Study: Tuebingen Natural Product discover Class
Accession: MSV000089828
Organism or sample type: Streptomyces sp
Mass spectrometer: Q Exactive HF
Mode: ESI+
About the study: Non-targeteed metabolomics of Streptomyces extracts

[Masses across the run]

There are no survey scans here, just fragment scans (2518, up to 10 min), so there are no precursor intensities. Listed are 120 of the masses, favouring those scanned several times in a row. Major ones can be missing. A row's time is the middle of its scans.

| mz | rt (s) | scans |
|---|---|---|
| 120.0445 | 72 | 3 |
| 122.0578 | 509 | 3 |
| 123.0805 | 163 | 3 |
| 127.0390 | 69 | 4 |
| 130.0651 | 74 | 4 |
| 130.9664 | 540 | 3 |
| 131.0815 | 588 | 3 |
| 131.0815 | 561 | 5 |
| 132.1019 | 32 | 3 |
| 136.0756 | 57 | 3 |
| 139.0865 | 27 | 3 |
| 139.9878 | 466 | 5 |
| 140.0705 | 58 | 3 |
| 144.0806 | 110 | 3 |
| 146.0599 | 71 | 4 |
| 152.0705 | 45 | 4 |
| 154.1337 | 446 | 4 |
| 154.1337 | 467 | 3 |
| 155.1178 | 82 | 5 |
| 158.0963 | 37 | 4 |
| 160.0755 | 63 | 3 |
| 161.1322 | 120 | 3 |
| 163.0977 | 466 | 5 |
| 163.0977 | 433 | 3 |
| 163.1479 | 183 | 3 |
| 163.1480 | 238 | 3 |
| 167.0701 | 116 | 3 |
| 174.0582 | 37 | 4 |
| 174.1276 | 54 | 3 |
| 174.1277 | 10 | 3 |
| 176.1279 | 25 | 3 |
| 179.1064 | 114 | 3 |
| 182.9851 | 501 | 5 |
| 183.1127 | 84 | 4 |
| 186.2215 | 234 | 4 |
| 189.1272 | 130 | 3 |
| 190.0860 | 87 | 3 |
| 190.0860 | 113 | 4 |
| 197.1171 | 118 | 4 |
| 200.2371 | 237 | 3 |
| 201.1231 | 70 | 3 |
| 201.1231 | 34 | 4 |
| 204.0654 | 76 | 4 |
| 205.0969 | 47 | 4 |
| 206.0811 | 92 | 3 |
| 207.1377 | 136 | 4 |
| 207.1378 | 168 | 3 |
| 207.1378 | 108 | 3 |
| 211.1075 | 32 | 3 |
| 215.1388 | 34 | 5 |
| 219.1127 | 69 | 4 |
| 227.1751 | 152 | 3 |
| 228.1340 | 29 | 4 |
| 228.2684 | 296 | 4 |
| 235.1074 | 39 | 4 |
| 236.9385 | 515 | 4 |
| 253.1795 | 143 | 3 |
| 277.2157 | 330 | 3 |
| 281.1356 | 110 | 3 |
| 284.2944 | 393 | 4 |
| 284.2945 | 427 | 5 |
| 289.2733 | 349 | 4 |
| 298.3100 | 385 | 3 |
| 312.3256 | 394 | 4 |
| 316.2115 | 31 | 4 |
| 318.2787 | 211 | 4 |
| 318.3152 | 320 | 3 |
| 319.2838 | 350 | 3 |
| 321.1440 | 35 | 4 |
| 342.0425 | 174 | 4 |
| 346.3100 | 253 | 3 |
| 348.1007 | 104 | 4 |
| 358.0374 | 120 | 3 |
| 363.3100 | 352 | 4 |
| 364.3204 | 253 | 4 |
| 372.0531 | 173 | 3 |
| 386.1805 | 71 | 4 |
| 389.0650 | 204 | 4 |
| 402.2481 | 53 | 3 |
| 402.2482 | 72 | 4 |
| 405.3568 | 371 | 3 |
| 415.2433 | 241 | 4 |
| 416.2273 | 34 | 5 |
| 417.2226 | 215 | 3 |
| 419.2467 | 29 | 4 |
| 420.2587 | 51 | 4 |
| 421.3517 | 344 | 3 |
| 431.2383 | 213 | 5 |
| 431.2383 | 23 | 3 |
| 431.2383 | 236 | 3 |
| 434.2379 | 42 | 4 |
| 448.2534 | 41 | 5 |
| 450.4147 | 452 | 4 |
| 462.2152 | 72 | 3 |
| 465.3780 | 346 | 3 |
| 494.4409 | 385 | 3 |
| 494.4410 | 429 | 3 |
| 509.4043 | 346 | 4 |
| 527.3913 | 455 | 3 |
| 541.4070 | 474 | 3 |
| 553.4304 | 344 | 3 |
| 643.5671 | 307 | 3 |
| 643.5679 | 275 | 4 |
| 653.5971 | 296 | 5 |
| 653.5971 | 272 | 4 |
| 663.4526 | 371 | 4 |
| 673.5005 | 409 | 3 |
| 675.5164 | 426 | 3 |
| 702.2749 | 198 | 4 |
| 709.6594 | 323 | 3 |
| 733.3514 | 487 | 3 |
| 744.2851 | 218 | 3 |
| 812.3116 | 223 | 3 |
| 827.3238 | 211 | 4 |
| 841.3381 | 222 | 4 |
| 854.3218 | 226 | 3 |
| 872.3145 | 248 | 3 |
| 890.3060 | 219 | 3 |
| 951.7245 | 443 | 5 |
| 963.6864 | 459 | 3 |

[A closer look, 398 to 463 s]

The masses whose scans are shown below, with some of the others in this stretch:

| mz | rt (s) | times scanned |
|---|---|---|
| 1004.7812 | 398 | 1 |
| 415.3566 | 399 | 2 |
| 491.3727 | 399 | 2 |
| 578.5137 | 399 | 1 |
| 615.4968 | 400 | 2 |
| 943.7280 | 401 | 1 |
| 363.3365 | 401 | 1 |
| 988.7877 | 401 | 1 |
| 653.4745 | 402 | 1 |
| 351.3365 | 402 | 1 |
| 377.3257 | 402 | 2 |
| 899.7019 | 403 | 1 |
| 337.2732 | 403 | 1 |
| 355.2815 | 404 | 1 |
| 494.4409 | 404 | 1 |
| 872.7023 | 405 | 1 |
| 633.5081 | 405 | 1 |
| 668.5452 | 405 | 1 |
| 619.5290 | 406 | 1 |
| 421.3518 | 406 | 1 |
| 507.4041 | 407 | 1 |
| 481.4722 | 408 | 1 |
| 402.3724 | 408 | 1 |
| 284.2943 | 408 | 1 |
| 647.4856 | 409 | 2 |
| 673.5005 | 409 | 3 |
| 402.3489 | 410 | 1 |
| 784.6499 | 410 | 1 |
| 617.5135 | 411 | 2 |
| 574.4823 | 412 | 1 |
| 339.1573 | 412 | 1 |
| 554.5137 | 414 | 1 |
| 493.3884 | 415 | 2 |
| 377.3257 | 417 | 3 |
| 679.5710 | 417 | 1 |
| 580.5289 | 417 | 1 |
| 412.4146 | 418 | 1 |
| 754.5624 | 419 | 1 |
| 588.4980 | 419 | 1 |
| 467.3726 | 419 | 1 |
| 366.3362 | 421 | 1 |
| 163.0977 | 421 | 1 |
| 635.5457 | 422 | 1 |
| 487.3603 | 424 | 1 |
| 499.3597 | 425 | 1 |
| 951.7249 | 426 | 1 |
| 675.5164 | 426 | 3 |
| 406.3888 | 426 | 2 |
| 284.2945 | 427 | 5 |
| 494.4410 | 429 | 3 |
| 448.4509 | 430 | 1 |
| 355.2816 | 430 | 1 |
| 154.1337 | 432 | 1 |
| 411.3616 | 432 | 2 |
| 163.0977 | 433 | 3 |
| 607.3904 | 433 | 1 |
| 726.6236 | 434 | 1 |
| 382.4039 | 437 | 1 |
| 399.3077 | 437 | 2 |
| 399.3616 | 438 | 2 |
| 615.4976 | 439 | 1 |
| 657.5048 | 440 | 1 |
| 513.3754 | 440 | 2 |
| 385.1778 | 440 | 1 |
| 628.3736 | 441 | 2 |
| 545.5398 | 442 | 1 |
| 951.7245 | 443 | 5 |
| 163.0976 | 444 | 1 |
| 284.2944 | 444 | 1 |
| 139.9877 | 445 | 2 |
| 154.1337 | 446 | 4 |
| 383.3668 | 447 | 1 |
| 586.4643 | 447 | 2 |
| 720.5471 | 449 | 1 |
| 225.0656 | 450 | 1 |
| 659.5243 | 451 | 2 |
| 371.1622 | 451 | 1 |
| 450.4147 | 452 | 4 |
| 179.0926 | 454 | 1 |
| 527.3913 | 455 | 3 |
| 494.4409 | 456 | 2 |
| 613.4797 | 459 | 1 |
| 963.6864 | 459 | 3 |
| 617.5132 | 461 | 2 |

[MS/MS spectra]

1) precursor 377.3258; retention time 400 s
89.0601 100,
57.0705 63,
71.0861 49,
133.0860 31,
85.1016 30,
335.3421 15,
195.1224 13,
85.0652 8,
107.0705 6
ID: [M+H]+ of C21H44O5; a weak lead is 2-[2-[2-(2-tridecoxyethoxy)ethoxy]ethoxy]ethanol, CCCCCCCCCCCCCOCCOCCOCCOCCO or something close to it. Class: Organooxygen compounds.
Assigned peaks: 57.0705: C4H9+; 71.0861: C5H11+; 85.0652: C5H9O+; 85.1016: C6H13+; 107.0705: C4H11O3+; 195.1224: C8H19O5+

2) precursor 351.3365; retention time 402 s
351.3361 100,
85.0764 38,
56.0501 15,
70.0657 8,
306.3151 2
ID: The ion is C22H43N2O+.
Assigned peaks: 56.0501: C3H6N+; 70.0657: C4H8N+; 85.0764: C4H9N2+; 306.3151: C21H40N+ (CH3NO lost); 351.3361: C22H43N2O+ (precursor)

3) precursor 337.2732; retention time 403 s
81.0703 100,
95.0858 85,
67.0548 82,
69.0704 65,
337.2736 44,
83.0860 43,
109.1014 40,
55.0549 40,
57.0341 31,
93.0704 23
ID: The ion is C21H37O3+.
Assigned peaks: 55.0549: C4H7+; 57.0341: C3H5O+; 67.0548: C5H7+; 69.0704: C5H9+; 81.0703: C6H9+; 83.0860: C6H11+; 93.0704: C7H9+; 95.0858: C7H11+; 109.1014: C8H13+; 337.2736: C21H37O3+ (precursor)

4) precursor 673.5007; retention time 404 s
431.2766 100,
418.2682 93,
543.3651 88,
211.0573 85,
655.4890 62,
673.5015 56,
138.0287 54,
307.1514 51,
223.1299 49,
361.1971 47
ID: Likely formula C39H70O7 ([M+Na]+, ion C39H70NaO7+). Another ion of the same compound would help confirm this.
Assigned peaks: 211.0573: C8H12NaO5+; 223.1299: C11H20NaO3+; 307.1514: C15H24NaO5+; 431.2766: C24H40NaO5+; 543.3651: C31H52NaO6+; 673.5015: C39H70NaO7+ (precursor)

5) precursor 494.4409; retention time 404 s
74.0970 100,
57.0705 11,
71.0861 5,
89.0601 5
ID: Tentative composition C27H60NO6+. This spectrum alone may not be enough to confirm it.
Assigned peaks: 57.0705: C4H9+; 71.0861: C5H11+

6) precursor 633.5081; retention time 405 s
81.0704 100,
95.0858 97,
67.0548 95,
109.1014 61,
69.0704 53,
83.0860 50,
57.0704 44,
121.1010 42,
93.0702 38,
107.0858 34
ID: Tentative composition C39H69O6+.
Assigned peaks: 57.0704: C4H9+; 67.0548: C5H7+; 69.0704: C5H9+; 81.0704: C6H9+; 83.0860: C6H11+; 93.0702: C7H9+; 95.0858: C7H11+; 107.0858: C8H11+; 109.1014: C8H13+; 121.1010: C9H13+

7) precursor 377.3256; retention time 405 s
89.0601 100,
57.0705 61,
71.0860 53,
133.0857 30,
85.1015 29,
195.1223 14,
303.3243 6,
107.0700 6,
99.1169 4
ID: [M+H]+ of C21H44O5; a weak lead is 2-[2-[2-(2-tridecoxyethoxy)ethoxy]ethoxy]ethanol, CCCCCCCCCCCCCOCCOCCOCCOCCO or something close to it. Class: Organooxygen compounds.
Assigned peaks: 57.0705: C4H9+; 71.0860: C5H11+; 85.1015: C6H13+; 99.1169: C7H15+; 107.0700: C4H11O3+; 195.1223: C8H19O5+

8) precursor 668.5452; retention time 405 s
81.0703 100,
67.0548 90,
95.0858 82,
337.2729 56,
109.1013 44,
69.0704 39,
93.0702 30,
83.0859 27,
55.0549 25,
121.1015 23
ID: Comes out with scan 4, and together they fit one molecule, C39H70O7, as [M+Na]+ there and [M+NH4]+ here. That would make the ion C39H74NO7+.
Assigned peaks: 55.0549: C4H7+; 67.0548: C5H7+; 69.0704: C5H9+; 81.0703: C6H9+; 83.0859: C6H11+; 93.0702: C7H9+; 95.0858: C7H11+; 109.1013: C8H13+; 121.1015: C9H13+

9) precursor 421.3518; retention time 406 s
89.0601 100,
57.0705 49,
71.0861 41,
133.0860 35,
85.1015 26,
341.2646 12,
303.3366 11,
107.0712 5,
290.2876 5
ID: Likely formula C23H48O6 ([M+H]+, ion C23H49O6+).
Assigned peaks: 57.0705: C4H9+; 71.0861: C5H11+; 85.1015: C6H13+; 107.0712: C4H11O3+

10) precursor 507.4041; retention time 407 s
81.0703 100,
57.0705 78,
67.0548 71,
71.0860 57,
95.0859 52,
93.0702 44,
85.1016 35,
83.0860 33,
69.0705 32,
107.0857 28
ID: Tentative composition C31H55O5+.
Assigned peaks: 57.0705: C4H9+; 67.0548: C5H7+; 69.0705: C5H9+; 71.0860: C5H11+; 81.0703: C6H9+; 83.0860: C6H11+; 85.1016: C6H13+; 93.0702: C7H9+; 95.0859: C7H11+; 107.0857: C8H11+

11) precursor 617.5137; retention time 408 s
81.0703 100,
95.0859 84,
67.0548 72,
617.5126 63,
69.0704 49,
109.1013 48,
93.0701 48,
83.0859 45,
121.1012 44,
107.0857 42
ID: Tentative composition C39H69O5+.
Assigned peaks: 67.0548: C5H7+; 69.0704: C5H9+; 81.0703: C6H9+; 83.0859: C6H11+; 93.0701: C7H9+; 95.0859: C7H11+; 107.0857: C8H11+; 109.1013: C8H13+; 121.1012: C9H13+; 617.5126: C39H69O5+ (precursor)

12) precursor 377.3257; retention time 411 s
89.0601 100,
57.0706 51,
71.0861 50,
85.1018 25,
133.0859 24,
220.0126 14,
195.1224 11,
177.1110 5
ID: [M+H]+ of C21H44O5; a weak lead is 2-[2-[2-(2-tridecoxyethoxy)ethoxy]ethoxy]ethanol, CCCCCCCCCCCCCOCCOCCOCCOCCO or something close to it. Class: Organooxygen compounds.
Assigned peaks: 57.0706: C4H9+; 71.0861: C5H11+; 85.1018: C6H13+; 195.1224: C8H19O5+

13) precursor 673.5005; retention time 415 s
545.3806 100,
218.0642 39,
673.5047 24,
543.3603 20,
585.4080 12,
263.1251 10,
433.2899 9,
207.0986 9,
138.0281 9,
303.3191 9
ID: Tentative composition C39H70NaO7+.
Assigned peaks: 207.0986: C10H16NaO3+; 263.1251: C13H20NaO4+; 545.3806: C31H54NaO6+; 673.5047: C39H70NaO7+ (precursor)

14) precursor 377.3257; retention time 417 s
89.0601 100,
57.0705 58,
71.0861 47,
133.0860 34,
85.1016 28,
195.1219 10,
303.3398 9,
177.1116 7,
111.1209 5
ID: [M+H]+ of C21H44O5; a weak lead is 2-[2-[2-(2-tridecoxyethoxy)ethoxy]ethoxy]ethanol, CCCCCCCCCCCCCOCCOCCOCCOCCO or something close to it. Class: Organooxygen compounds.
Assigned peaks: 57.0705: C4H9+; 71.0861: C5H11+; 85.1016: C6H13+; 195.1219: C8H19O5+

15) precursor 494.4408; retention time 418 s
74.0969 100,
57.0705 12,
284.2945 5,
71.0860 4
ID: Tentative composition C27H60NO6+. This spectrum alone may not be enough to confirm it.
Assigned peaks: 57.0705: C4H9+; 71.0860: C5H11+

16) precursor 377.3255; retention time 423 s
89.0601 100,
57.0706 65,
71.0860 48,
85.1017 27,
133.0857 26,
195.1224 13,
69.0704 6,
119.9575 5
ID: [M+H]+ of C21H44O5; a weak lead is 2-[2-[2-(2-tridecoxyethoxy)ethoxy]ethoxy]ethanol, CCCCCCCCCCCCCOCCOCCOCCOCCO or something close to it. Class: Organooxygen compounds.
Assigned peaks: 57.0706: C4H9+; 69.0704: C5H9+; 71.0860: C5H11+; 85.1017: C6H13+; 195.1224: C8H19O5+

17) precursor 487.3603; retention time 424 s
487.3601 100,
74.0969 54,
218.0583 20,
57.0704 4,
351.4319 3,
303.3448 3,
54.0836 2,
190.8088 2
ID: Small ions: 74.0969 C4H12N+, 57.0704 C4H9+. No confident formula. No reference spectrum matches.

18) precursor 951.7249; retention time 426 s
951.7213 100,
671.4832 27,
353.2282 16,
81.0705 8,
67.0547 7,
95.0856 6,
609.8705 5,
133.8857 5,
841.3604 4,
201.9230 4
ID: Small ions: 95.0856 C7H11+, 67.0547 C5H7+. No confident formula. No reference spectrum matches.

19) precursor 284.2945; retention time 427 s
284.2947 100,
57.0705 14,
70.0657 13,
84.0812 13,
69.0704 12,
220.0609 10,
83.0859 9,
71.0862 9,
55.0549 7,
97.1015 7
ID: Likely formula C18H37NO ([M+H]+, ion C18H38NO+).
Chance of each structure for C18H37NO [M+H]+: 0.18 N-octadecylidenehydroxylamine, CCCCCCCCCCCCCCCCCC=NO; 0.82 something else
Assigned peaks: 55.0549: C4H7+; 57.0705: C4H9+; 69.0704: C5H9+; 70.0657: C4H8N+; 71.0862: C5H11+; 83.0859: C6H11+; 84.0812: C5H10N+; 97.1015: C7H13+; 284.2947: C18H38NO+ (precursor)

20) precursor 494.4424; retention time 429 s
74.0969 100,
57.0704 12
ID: Tentative composition C28H56N5O2+.
Assigned peaks: 57.0704: C4H9+; 74.0969: C4H12N+

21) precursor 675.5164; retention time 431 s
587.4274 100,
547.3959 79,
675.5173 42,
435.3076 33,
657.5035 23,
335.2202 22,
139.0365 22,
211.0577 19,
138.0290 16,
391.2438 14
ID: Tentative formulas, best first: C39H72NaO7+, score 0.73. Top candidate: [M+Na]+ of C39H72O7. If C39H72NaO7+: fragments: 587.4274 C34H60NaO6+, 547.3959 C31H56NaO6+, 435.3076 C24H44NaO5+, 335.2202 C18H32NaO4+, 211.0577 C8H12NaO5+, 139.0365 C5H8NaO3+. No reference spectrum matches.

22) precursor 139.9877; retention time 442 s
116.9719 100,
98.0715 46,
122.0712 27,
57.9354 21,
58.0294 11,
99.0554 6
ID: No confident formula. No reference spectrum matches.

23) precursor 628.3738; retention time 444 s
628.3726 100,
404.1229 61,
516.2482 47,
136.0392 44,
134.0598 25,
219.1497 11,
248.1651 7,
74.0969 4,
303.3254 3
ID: C38H49N3O5, seen as [M+H]+; assigned to Bemotrizinol, CCCCC(CC)COc1ccc(-c2nc(-c3ccc(OC)cc3)nc(-c3ccc(OCC(CC)CCCC)cc3O)n2)c(O)c1.

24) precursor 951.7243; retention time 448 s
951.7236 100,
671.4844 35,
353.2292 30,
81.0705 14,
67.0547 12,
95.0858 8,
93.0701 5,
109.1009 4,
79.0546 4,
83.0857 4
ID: Tentative composition C57H100NaO9+. Class: Glycerolipids. This scan alone may not settle the call.
Assigned peaks: 67.0547: C5H7+; 79.0546: C6H7+; 81.0705: C6H9+; 83.0857: C6H11+; 93.0701: C7H9+; 95.0858: C7H11+; 109.1009: C8H13+; 353.2292: C18H34NaO5+; 951.7236: C57H100NaO9+ (precursor)

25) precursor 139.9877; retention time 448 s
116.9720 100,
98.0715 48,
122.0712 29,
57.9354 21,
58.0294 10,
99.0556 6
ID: No confident formula. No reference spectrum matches.

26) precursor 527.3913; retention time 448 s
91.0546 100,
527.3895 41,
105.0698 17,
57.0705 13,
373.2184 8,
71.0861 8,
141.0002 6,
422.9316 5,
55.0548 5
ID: Tentative formulas, best first: C34H55O2S+, score 0.72; C28H56NaO7+, score 0.24. If C34H55O2S+: fragments: 141.0002 C6H5O2S+, 105.0698 C8H9+, 91.0546 C7H7+, 71.0861 C5H11+, 57.0705 C4H9+, 55.0548 C4H7+. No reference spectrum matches.

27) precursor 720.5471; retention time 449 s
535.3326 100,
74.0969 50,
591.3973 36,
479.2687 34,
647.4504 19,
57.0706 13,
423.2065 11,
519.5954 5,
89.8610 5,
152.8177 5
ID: Small ions: 74.0969 C4H12N+. Tentative formulas, best first: C46H75NO3P+, score 0.12. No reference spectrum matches.

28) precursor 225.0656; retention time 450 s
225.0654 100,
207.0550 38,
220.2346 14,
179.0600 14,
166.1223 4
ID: [M+H]+ of C13H8N2O2; a weak lead is phenazine-1-carboxylic acid, O=C(O)c1cccc2nc3ccccc3nc12 or something close to it.
Chance of each structure for C13H8N2O2 [M+H]+: 0.48 phenazine-1-carboxylic acid, O=C(O)c1cccc2nc3ccccc3nc12; 0.52 something else
Assigned peaks: 179.0600: C12H7N2+ (CH2O2 lost); 207.0550: C13H7N2O+ (H2O lost); 225.0654: C13H9N2O2+ (precursor)

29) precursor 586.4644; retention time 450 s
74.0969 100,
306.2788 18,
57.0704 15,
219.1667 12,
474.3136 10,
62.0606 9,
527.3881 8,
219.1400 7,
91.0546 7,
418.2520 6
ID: Small ions: 91.0546 C7H7+, 74.0969 C4H12N+. No confident formula. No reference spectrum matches.

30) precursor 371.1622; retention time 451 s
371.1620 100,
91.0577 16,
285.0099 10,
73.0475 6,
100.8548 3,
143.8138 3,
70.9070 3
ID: Likely siloxane background ion.

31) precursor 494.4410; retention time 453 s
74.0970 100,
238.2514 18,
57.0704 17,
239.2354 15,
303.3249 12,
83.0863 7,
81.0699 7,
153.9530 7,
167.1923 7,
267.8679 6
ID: Small ions: 81.0699 C6H9+, 74.0970 C4H12N+. No confident formula. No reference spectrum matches.

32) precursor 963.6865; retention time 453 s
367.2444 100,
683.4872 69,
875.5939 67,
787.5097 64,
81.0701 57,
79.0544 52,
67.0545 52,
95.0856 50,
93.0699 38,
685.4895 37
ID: Small ions: 95.0856 C7H11+, 93.0699 C7H9+, 81.0701 C6H9+, 79.0544 C6H7+, 67.0545 C5H7+. No confident formula. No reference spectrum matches.

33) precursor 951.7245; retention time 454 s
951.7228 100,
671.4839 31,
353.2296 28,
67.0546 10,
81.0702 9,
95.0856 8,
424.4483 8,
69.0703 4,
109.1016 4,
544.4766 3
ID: Tentative composition C57H100NaO9+. This scan alone may not settle the call.
Assigned peaks: 67.0546: C5H7+; 69.0703: C5H9+; 81.0702: C6H9+; 95.0856: C7H11+; 109.1016: C8H13+; 353.2296: C18H34NaO5+; 951.7228: C57H100NaO9+ (precursor)

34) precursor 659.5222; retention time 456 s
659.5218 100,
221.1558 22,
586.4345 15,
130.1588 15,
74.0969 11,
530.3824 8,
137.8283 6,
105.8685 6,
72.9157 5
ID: Small ions: 130.1588 C8H20N+, 74.0969 C4H12N+. No confident formula. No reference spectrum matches.

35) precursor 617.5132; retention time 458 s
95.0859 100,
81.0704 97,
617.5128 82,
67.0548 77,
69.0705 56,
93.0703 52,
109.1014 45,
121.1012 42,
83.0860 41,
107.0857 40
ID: Tentative composition C39H69O5+.
Assigned peaks: 67.0548: C5H7+; 69.0705: C5H9+; 81.0704: C6H9+; 83.0860: C6H11+; 93.0703: C7H9+; 95.0859: C7H11+; 107.0857: C8H11+; 109.1014: C8H13+; 121.1012: C9H13+; 617.5128: C39H69O5+ (precursor)

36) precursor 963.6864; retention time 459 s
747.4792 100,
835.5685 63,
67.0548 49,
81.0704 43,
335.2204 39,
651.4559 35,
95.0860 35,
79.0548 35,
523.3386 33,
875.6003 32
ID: Small ions: 95.0860 C7H11+, 81.0704 C6H9+. No confident formula. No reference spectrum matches.

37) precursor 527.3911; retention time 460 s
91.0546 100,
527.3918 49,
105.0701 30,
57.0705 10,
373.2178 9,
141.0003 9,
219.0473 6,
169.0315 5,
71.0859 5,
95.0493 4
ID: Tentative formulas, best first: C34H55O2S+, score 0.72. If C34H55O2S+: assigned ions: 219.0473 C12H11O2S+, 169.0315 C8H9O2S+, 141.0003 C6H5O2S+, 105.0701 C8H9+, 95.0493 C6H7O+, 91.0546 C7H7+, 71.0859 C5H11+, 57.0705 C4H9+. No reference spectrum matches.

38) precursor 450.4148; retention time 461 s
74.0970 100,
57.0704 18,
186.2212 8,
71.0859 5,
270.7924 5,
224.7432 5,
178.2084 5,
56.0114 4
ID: Small ions: 74.0970 C4H12N+, 71.0859 C5H11+. No confident formula. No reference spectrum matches.

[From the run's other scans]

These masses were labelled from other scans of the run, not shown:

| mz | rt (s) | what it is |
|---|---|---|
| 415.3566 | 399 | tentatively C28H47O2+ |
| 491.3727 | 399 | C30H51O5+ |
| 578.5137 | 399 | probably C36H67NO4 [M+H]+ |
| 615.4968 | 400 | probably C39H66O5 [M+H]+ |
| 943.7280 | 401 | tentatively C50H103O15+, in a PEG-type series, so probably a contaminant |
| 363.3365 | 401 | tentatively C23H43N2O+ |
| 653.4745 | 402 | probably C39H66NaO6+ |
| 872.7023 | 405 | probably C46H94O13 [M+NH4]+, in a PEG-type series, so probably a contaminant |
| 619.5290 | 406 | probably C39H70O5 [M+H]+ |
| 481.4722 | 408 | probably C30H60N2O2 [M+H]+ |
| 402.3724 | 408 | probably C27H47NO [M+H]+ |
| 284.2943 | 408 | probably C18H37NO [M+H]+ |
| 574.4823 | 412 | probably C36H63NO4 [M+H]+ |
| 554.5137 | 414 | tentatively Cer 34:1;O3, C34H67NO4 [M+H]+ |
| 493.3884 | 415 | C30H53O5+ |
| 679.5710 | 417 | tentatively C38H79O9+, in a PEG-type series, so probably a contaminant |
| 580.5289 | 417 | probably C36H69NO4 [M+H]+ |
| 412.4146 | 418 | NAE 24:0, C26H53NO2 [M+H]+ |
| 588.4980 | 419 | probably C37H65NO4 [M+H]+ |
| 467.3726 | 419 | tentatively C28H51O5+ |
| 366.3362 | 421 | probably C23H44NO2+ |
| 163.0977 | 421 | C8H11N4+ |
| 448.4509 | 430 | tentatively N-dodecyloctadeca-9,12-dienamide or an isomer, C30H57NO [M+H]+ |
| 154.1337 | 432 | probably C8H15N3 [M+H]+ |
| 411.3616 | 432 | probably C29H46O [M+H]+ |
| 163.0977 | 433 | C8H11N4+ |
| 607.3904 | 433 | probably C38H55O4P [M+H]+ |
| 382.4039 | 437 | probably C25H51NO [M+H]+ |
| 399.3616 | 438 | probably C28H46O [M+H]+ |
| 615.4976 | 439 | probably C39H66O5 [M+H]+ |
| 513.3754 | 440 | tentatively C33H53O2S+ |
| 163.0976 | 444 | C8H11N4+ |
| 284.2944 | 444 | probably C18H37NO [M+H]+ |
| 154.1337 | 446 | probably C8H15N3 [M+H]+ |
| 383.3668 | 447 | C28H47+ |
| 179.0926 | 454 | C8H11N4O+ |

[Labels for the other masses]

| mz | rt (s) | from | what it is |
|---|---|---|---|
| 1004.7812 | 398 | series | likely an ethoxylated polymer, one of a series 44.026 Da apart in neutral mass |
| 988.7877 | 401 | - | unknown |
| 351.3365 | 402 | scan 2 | C22H43N2O+ |
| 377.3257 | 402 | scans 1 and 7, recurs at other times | tentatively 2-[2-[2-(2-tridecoxyethoxy)ethoxy]ethoxy]ethanol or an isomer, C21H44O5 [M+H]+, usually a lab contaminant (perhaps background, or a peak's tail) |
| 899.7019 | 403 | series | likely an ethoxylated polymer, one of a series 44.026 Da apart in neutral mass |
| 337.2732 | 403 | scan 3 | C21H37O3+ |
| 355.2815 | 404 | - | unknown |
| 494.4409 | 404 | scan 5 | tentatively C27H60NO6+, in a PEG-type series, so probably a contaminant |
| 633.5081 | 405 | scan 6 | tentatively C39H69O6+ |
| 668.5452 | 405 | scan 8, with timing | probably [M+NH4]+ of the molecule that gives 673.5005 (C39H70O7) |
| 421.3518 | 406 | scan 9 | probably C23H48O6 [M+H]+ |
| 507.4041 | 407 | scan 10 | tentatively C31H55O5+ |
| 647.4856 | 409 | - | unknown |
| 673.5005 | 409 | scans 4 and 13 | probably C39H70O7 [M+Na]+ |
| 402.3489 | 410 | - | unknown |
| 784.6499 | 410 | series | likely an ethoxylated polymer, one of a series 44.026 Da apart in neutral mass |
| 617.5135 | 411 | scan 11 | tentatively C39H69O5+ |
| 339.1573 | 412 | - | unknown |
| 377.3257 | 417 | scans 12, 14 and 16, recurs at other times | tentatively 2-[2-[2-(2-tridecoxyethoxy)ethoxy]ethoxy]ethanol or an isomer, C21H44O5 [M+H]+, usually a lab contaminant (perhaps background, or a peak's tail) |
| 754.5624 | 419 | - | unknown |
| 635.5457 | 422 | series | likely an ethoxylated polymer, one of a series 44.026 Da apart in neutral mass |
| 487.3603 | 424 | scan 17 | unknown |
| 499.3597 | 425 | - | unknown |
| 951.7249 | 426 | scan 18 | unknown |
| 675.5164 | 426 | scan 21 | unknown |
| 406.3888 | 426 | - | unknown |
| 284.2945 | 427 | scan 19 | probably C18H37NO [M+H]+ |
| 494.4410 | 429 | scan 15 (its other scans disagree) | tentatively C27H60NO6+ |
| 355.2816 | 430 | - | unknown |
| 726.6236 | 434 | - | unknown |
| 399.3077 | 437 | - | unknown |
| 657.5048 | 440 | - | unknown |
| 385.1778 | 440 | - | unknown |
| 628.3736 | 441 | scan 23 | likely Bemotrizinol, C38H49N3O5 [M+H]+, usually a lab contaminant |
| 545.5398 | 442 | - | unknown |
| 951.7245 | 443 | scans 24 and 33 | tentatively C57H100NaO9+ |
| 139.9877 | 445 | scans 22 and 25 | unknown |
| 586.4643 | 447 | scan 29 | unknown |
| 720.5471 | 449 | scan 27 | unknown |
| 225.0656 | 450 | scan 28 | tentatively phenazine-1-carboxylic acid or an isomer, C13H8N2O2 [M+H]+ |
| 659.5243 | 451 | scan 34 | unknown |
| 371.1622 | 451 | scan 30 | probably a siloxane background ion |
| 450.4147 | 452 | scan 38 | unknown |
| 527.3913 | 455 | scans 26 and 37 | unknown |
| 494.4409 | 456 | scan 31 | unknown |
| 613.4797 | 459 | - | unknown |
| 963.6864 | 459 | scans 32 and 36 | unknown |
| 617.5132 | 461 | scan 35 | tentatively C39H69O5+ |

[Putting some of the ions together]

- At 409 s, 2 masses probably come from one molecule, C39H70O7: 673.5005 [M+Na]+ and 668.5452 [M+NH4]+.